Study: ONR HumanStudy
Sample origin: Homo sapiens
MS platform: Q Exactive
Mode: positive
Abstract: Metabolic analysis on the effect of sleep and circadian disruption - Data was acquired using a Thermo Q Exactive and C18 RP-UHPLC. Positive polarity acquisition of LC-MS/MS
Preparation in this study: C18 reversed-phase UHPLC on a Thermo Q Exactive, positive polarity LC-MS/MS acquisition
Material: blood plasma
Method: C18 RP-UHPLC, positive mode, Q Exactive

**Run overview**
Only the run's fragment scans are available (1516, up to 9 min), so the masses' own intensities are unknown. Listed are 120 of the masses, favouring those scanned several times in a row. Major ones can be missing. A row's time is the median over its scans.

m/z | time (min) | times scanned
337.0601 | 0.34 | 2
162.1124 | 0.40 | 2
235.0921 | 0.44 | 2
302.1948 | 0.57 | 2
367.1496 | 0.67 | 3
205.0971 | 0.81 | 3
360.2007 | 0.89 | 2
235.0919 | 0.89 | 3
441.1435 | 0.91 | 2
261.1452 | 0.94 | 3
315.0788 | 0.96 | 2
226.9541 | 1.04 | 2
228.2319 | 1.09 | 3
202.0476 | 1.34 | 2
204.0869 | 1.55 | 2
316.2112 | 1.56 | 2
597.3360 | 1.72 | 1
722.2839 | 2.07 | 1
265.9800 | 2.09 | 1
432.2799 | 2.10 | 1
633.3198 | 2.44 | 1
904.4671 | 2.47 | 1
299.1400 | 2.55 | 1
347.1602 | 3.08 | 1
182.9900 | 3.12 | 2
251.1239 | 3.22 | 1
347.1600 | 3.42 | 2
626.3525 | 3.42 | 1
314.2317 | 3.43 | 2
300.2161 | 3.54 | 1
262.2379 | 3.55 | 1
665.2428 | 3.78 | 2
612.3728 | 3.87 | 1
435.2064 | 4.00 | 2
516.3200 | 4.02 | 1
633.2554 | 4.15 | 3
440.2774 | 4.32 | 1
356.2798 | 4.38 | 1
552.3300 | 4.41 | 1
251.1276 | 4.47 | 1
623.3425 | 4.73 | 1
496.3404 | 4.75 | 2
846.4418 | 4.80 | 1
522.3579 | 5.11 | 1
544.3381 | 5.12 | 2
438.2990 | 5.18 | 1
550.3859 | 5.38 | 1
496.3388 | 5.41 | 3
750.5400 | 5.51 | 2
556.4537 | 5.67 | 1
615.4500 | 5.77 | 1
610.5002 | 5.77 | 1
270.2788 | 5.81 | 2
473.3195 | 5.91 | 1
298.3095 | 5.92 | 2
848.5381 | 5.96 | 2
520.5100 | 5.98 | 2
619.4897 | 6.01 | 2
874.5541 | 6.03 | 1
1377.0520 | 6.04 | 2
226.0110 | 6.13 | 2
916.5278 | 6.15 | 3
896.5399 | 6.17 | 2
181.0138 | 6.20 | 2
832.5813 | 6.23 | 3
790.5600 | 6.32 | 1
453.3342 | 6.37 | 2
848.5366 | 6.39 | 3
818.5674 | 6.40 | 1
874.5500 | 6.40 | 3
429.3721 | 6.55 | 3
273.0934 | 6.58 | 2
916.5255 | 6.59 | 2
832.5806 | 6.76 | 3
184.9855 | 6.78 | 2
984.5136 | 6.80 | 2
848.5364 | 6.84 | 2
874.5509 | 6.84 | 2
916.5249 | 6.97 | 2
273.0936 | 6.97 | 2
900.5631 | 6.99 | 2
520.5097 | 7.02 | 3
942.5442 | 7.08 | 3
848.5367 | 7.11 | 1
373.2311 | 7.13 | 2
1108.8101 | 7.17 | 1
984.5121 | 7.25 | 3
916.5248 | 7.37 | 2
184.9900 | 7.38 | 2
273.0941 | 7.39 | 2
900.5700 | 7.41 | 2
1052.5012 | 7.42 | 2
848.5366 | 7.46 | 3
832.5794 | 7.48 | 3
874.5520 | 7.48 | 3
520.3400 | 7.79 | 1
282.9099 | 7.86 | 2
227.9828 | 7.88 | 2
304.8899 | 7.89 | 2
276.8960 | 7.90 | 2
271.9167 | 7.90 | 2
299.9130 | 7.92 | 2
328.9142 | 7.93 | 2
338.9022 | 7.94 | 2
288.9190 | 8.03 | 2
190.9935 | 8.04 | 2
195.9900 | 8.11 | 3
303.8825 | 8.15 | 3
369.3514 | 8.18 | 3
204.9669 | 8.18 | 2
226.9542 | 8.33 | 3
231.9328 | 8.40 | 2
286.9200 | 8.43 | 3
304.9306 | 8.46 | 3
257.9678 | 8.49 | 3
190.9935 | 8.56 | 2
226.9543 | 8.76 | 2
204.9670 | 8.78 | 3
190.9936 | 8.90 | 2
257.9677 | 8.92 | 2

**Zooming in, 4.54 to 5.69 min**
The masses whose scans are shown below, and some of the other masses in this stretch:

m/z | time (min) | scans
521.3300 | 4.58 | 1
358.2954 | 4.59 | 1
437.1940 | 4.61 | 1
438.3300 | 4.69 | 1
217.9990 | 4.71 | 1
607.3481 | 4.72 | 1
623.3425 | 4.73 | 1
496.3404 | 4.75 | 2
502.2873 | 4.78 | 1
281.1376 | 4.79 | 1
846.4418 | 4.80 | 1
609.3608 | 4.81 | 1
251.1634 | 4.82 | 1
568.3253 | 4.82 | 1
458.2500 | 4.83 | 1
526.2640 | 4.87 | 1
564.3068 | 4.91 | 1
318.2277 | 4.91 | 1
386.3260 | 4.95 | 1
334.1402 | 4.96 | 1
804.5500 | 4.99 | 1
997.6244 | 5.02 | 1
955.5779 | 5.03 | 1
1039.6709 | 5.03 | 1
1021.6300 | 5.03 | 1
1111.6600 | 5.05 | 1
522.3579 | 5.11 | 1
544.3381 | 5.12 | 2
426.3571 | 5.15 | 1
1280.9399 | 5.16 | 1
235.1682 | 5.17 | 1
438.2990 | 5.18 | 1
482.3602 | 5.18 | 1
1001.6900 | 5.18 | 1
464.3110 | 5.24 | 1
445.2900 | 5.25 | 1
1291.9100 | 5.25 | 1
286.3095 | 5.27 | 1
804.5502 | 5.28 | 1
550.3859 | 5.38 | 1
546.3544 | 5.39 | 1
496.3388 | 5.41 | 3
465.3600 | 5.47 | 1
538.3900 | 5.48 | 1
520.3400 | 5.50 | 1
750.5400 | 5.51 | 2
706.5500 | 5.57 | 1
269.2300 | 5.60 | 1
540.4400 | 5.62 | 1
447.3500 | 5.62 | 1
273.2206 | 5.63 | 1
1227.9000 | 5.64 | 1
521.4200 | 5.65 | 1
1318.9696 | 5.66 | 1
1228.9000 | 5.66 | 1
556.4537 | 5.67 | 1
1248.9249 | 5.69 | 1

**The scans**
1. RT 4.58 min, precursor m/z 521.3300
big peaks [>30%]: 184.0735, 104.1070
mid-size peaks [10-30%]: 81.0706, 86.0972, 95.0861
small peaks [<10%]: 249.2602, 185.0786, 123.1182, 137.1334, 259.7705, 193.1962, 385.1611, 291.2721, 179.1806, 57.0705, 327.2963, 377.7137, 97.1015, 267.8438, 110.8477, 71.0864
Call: By mass alone: 104.1070 C5H14NO+, 95.0861 C7H11+, 86.0972 C5H12N+, 81.0706 C6H9+. Commonly read as 104.1070 (choline), though other structures fit. No formula scored well. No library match.

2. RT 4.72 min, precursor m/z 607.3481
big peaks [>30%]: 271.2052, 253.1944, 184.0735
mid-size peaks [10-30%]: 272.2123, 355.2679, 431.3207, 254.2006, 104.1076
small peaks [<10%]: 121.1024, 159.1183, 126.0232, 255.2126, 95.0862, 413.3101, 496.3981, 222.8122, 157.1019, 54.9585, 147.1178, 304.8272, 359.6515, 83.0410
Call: By mass alone: 157.1019 C12H13+, 147.1178 C11H15+, 104.1076 C5H14NO+, 95.0862 C7H11+. No formula scored well. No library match.

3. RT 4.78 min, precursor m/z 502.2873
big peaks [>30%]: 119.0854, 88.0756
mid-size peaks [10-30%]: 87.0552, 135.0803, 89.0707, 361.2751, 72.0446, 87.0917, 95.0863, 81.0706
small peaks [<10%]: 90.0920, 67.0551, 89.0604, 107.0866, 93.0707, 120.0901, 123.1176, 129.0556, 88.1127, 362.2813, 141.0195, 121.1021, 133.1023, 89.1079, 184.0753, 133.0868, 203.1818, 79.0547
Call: By mass alone: 123.1176 C9H15+, 119.0854 C9H11+, 107.0866 C8H11+, 95.0863 C7H11+, 93.0707 C7H9+, 90.0920 C4H12NO+, 89.0707 C3H9N2O+, 89.0604 C4H9O2+, 88.0756 C4H10NO+, 87.0917 C4H11N2+, 87.0552 C3H7N2O+, 81.0706 C6H9+, 72.0446 C3H6NO+, 67.0551 C5H7+. No formula scored well. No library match.

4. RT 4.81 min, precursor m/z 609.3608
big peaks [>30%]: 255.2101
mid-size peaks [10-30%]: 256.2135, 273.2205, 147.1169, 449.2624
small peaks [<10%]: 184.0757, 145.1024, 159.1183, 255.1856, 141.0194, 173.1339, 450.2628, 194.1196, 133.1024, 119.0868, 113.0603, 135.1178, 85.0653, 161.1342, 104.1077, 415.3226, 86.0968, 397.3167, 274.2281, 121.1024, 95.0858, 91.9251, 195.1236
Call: Ion C33H53O10+, likely [M+H]+ of C33H52O10; structure open. Likely class: Steroids and steroid derivatives. This scan alone may not settle the call.
Peaks: 141.0194 C6H5O4+; 147.1169 C11H15+; 255.2101 C19H27+; 273.2205 C19H29O+

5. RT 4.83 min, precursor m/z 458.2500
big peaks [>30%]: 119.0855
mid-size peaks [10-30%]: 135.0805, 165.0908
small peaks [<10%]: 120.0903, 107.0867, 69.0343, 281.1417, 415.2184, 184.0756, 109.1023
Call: By mass alone: 119.0855 C9H11+. Ranked ion formulas (unconfirmed): C21H36N3O8+ 0.13. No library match.

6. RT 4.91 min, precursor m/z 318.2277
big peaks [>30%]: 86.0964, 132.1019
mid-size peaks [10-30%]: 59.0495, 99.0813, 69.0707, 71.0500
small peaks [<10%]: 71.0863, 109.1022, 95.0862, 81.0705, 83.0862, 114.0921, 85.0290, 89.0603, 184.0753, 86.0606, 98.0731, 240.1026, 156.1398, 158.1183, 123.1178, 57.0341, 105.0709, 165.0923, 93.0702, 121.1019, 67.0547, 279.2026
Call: Ion C16H32NO5+, likely [M+H]+ of C16H31NO5; structure open.
Peaks: 59.0495 C3H7O+; 69.0707 C5H9+; 71.0500 C4H7O+; 71.0863 C5H11+; 81.0705 C6H9+; 83.0862 C6H11+; 85.0290 C4H5O2+; 86.0606 C4H8NO+; 86.0964 C5H12N+; 89.0603 C4H9O2+; 95.0862 C7H11+; 99.0813 C6H11O+; 109.1022 C8H13+; 114.0921 C6H12NO+; 132.1019 C6H14NO2+ (loss of C10H18O3)

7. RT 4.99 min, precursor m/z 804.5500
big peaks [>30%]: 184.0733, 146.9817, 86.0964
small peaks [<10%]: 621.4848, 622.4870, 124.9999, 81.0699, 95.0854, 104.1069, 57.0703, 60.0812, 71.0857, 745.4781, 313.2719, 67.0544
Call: Best ion formula, uncertain: C44H80NNaO8P+.
Peaks: 86.0964 C5H12N+; 146.9817 C2H5NaO4P+

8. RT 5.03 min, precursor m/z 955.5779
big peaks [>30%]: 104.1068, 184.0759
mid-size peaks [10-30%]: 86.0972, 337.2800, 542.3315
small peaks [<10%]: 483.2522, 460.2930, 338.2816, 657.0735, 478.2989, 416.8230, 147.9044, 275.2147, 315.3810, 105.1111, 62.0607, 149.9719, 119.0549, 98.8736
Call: Probably LPE 18:2, C23H44NO7P, as [2M+H]+. This ion alone may not settle the call.
Peaks: 62.0607 C2H8NO+; 86.0972 C5H12N+; 104.1068 C5H14NO+; 184.0759 C12H10NO+; 542.3315 C28H48NO9+

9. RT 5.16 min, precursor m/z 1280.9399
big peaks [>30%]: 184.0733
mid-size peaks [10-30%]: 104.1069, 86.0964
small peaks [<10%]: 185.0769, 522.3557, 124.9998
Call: By mass alone: 104.1069 C5H14NO+, 86.0964 C5H12N+. Commonly read as 104.1069 (choline), though other structures fit. No formula scored well. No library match.

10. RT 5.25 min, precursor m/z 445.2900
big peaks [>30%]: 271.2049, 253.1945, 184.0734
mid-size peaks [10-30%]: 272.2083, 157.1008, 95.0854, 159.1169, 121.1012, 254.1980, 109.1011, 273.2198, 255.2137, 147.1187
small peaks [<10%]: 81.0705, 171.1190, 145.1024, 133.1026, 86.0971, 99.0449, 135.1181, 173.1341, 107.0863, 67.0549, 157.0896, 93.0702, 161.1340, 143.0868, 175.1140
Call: By mass alone: 159.1169 C12H15+, 157.1008 C12H13+, 121.1012 C9H13+, 109.1011 C8H13+, 99.0449 C5H7O2+, 95.0854 C7H11+, 86.0971 C5H12N+, 81.0705 C6H9+. No formula scored well. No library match.

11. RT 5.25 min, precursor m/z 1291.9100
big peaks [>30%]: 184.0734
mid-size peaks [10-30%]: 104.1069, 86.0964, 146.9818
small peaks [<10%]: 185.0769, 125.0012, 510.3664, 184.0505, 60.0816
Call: By mass alone: 104.1069 C5H14NO+, 86.0964 C5H12N+. Commonly read as 104.1069 (choline), though other structures fit. No formula scored well. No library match.

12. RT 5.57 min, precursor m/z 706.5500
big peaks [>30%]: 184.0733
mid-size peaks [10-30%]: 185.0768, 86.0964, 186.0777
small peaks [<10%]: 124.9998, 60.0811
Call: By mass alone: 86.0964 C5H12N+. Ranked ion formulas (unconfirmed): C37H77N3O7P+ 0.12. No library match.

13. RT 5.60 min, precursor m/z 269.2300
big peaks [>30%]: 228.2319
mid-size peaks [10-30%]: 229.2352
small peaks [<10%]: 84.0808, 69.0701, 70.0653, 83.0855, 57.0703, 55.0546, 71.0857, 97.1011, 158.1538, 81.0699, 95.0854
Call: By mass alone: 83.0855 C6H11+, 69.0701 C5H9+, 57.0703 C4H9+. No formula scored well. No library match.

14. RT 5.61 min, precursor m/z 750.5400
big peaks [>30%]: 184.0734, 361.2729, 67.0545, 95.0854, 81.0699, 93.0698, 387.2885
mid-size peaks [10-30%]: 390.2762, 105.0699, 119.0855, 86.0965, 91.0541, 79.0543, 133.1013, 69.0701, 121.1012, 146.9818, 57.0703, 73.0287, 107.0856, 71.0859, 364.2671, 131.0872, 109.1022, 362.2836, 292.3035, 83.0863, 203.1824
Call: Best ion formula, uncertain: C43H77NO7P+.
Peaks: 57.0703 C4H9+; 67.0545 C5H7+; 69.0701 C5H9+; 71.0859 C5H11+; 73.0287 C3H5O2+; 79.0543 C6H7+; 81.0699 C6H9+; 83.0863 C6H11+; 86.0965 C5H12N+; 91.0541 C7H7+; 93.0698 C7H9+; 95.0854 C7H11+; 105.0699 C8H9+; 107.0856 C8H11+; 109.1022 C8H13+; 119.0855 C9H11+; 121.1012 C9H13+; 133.1013 C10H13+; 184.0734 C5H15NO4P+; 361.2729 C23H37O3+; 387.2885 C25H39O3+

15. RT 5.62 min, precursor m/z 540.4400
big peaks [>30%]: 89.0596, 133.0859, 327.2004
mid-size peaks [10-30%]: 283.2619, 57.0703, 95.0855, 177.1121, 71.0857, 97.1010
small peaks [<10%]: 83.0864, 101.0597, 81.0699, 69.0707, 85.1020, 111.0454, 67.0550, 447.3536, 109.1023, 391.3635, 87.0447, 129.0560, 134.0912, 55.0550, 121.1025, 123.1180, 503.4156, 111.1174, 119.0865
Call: By mass alone: 109.1023 C8H13+, 97.1010 C7H13+, 95.0855 C7H11+, 89.0596 C4H9O2+, 87.0447 C4H7O2+, 85.1020 C6H13+, 83.0864 C6H11+, 81.0699 C6H9+, 71.0857 C5H11+, 69.0707 C5H9+, 67.0550 C5H7+, 57.0703 C4H9+, 55.0550 C4H7+. Commonly read as 89.0596 (polyethylene glycol unit), though other structures fit. No formula scored well. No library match.

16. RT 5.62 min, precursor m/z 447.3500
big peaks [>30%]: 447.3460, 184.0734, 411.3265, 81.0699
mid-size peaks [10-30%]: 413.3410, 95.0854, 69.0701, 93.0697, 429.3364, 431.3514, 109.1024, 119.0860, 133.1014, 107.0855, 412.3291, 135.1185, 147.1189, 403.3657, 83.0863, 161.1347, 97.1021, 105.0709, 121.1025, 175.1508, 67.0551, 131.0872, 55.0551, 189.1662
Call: By mass alone: 133.1014 C10H13+, 119.0860 C9H11+, 107.0855 C8H11+, 105.0709 C8H9+, 97.1021 C7H13+, 95.0854 C7H11+, 93.0697 C7H9+, 83.0863 C6H11+, 81.0699 C6H9+, 69.0701 C5H9+, 67.0551 C5H7+, 55.0551 C4H7+. No formula scored well. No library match.

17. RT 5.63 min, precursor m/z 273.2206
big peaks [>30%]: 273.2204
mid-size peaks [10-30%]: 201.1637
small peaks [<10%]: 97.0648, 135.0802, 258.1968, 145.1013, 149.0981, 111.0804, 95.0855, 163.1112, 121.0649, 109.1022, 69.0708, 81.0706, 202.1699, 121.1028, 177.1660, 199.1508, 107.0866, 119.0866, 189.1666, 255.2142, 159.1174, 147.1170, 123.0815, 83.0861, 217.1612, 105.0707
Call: Ion C19H29O+, likely [M+H]+ of C19H28O; structure open.
Peaks: 69.0708 C5H9+; 81.0706 C6H9+ (loss of C13H20O); 83.0861 C6H11+ (loss of C13H18O); 95.0855 C7H11+ (loss of C12H18O); 97.0648 C6H9O+ (loss of C13H20); 105.0707 C8H9+ (loss of C11H20O); 107.0866 C8H11+ (loss of C11H18O); 109.1022 C8H13+ (loss of C11H16O); 111.0804 C7H11O+ (loss of C12H18); 119.0866 C9H11+ (loss of C10H18O); 121.0649 C8H9O+ (loss of C11H20); 123.0815 C8H11O+ (loss of C11H18); 135.0802 C9H11O+ (loss of C10H18); 145.1013 C11H13+ (loss of C8H16O); 147.1170 C11H15+ (loss of C8H14O); 159.1174 C12H15+ (loss of C7H14O); 163.1112 C11H15O+ (loss of C8H14); 201.1637 C15H21+ (loss of C4H8O); 258.1968 C18H26O+•; 273.2204 C19H29O+ precursor

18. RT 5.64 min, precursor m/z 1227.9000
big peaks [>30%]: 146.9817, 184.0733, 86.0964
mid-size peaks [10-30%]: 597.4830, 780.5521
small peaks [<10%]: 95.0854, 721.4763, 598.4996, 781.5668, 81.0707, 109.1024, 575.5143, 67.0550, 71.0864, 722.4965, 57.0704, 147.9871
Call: By mass alone: 95.0854 C7H11+, 86.0964 C5H12N+, 81.0707 C6H9+. No formula scored well. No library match.

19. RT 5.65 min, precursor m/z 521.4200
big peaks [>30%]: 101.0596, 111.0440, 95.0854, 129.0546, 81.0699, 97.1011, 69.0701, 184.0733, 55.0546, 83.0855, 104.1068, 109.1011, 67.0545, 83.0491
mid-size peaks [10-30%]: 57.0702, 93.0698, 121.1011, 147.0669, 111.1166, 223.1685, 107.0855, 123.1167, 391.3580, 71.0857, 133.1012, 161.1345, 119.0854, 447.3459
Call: By mass alone: 133.1012 C10H13+, 123.1167 C9H15+, 121.1011 C9H13+, 119.0854 C9H11+, 111.1166 C8H15+, 109.1011 C8H13+, 107.0855 C8H11+, 104.1068 C5H14NO+, 97.1011 C7H13+, 95.0854 C7H11+, 93.0698 C7H9+, 83.0855 C6H11+, 81.0699 C6H9+, 71.0857 C5H11+, 69.0701 C5H9+, 67.0545 C5H7+, 57.0702 C4H9+, 55.0546 C4H7+. Commonly read as 104.1068 (choline), though other structures fit. No formula scored well. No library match.

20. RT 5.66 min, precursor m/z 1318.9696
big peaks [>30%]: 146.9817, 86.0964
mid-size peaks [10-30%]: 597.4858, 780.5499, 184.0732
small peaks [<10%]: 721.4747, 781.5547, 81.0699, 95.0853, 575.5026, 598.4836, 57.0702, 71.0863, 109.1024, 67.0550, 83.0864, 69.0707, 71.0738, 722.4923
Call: By mass alone: 95.0853 C7H11+, 86.0964 C5H12N+, 81.0699 C6H9+. No formula scored well. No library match.

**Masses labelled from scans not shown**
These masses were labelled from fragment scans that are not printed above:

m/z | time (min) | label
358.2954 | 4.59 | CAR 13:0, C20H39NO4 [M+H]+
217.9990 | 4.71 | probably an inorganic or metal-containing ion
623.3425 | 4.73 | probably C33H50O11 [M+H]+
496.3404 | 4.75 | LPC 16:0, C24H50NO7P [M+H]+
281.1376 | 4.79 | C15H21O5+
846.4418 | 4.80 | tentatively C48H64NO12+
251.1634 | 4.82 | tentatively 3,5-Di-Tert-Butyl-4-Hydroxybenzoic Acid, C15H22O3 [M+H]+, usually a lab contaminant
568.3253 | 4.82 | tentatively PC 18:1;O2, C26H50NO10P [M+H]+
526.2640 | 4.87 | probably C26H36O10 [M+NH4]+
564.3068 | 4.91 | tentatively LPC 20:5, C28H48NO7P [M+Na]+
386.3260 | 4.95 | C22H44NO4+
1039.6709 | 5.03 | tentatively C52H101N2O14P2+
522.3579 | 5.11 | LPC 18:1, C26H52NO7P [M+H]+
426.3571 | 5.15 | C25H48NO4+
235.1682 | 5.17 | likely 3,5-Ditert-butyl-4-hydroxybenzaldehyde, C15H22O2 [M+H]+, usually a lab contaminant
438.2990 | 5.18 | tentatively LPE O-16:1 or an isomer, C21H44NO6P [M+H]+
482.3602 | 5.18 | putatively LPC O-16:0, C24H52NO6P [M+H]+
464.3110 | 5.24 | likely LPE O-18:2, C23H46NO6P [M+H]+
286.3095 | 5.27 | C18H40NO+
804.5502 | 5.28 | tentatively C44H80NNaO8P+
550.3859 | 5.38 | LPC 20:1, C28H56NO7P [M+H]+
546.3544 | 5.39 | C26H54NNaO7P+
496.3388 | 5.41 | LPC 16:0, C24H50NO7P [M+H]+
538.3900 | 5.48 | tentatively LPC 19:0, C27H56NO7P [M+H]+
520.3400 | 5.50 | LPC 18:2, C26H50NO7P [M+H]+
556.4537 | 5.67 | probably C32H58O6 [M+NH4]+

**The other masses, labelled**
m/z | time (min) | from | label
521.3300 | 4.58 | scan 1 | no label
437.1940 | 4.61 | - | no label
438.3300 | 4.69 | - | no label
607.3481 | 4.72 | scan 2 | no label
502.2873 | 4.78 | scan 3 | no label
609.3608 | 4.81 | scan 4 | probably C33H52O10 [M+H]+
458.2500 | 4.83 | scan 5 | no label
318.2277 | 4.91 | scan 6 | probably C16H31NO5 [M+H]+
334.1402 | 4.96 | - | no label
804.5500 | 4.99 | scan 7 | tentatively C44H80NNaO8P+
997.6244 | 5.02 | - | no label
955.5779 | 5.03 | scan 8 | likely LPE 18:2, C23H44NO7P [2M+H]+
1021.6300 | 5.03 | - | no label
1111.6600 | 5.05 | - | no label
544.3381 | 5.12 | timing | probably [M+Na]+ of the molecule that gives 522.3579 (LPC 18:1)
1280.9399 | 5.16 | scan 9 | no label
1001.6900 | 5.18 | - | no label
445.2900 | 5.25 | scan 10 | no label
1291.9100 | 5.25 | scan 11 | no label
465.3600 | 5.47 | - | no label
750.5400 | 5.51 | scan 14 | tentatively C43H77NO7P+
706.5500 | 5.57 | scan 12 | no label
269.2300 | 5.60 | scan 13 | no label
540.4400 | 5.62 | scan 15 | no label
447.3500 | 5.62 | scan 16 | no label
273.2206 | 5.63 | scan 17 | probably C19H28O [M+H]+
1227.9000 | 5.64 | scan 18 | no label
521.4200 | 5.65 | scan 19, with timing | probably [M+H-H2O]+ of the molecule that gives 556.4537 (C32H58O6)
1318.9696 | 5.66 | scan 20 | no label
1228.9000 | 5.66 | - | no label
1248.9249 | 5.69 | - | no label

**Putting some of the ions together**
- At 5.11 min, 2 masses probably come from one molecule, LPC 18:1 (C26H52NO7P): 522.3579 [M+H]+ and 544.3381 [M+Na]+.
- At 5.67 min, 2 masses probably come from one molecule, C32H58O6: 556.4537 [M+NH4]+ and 521.4200 [M+H-H2O]+.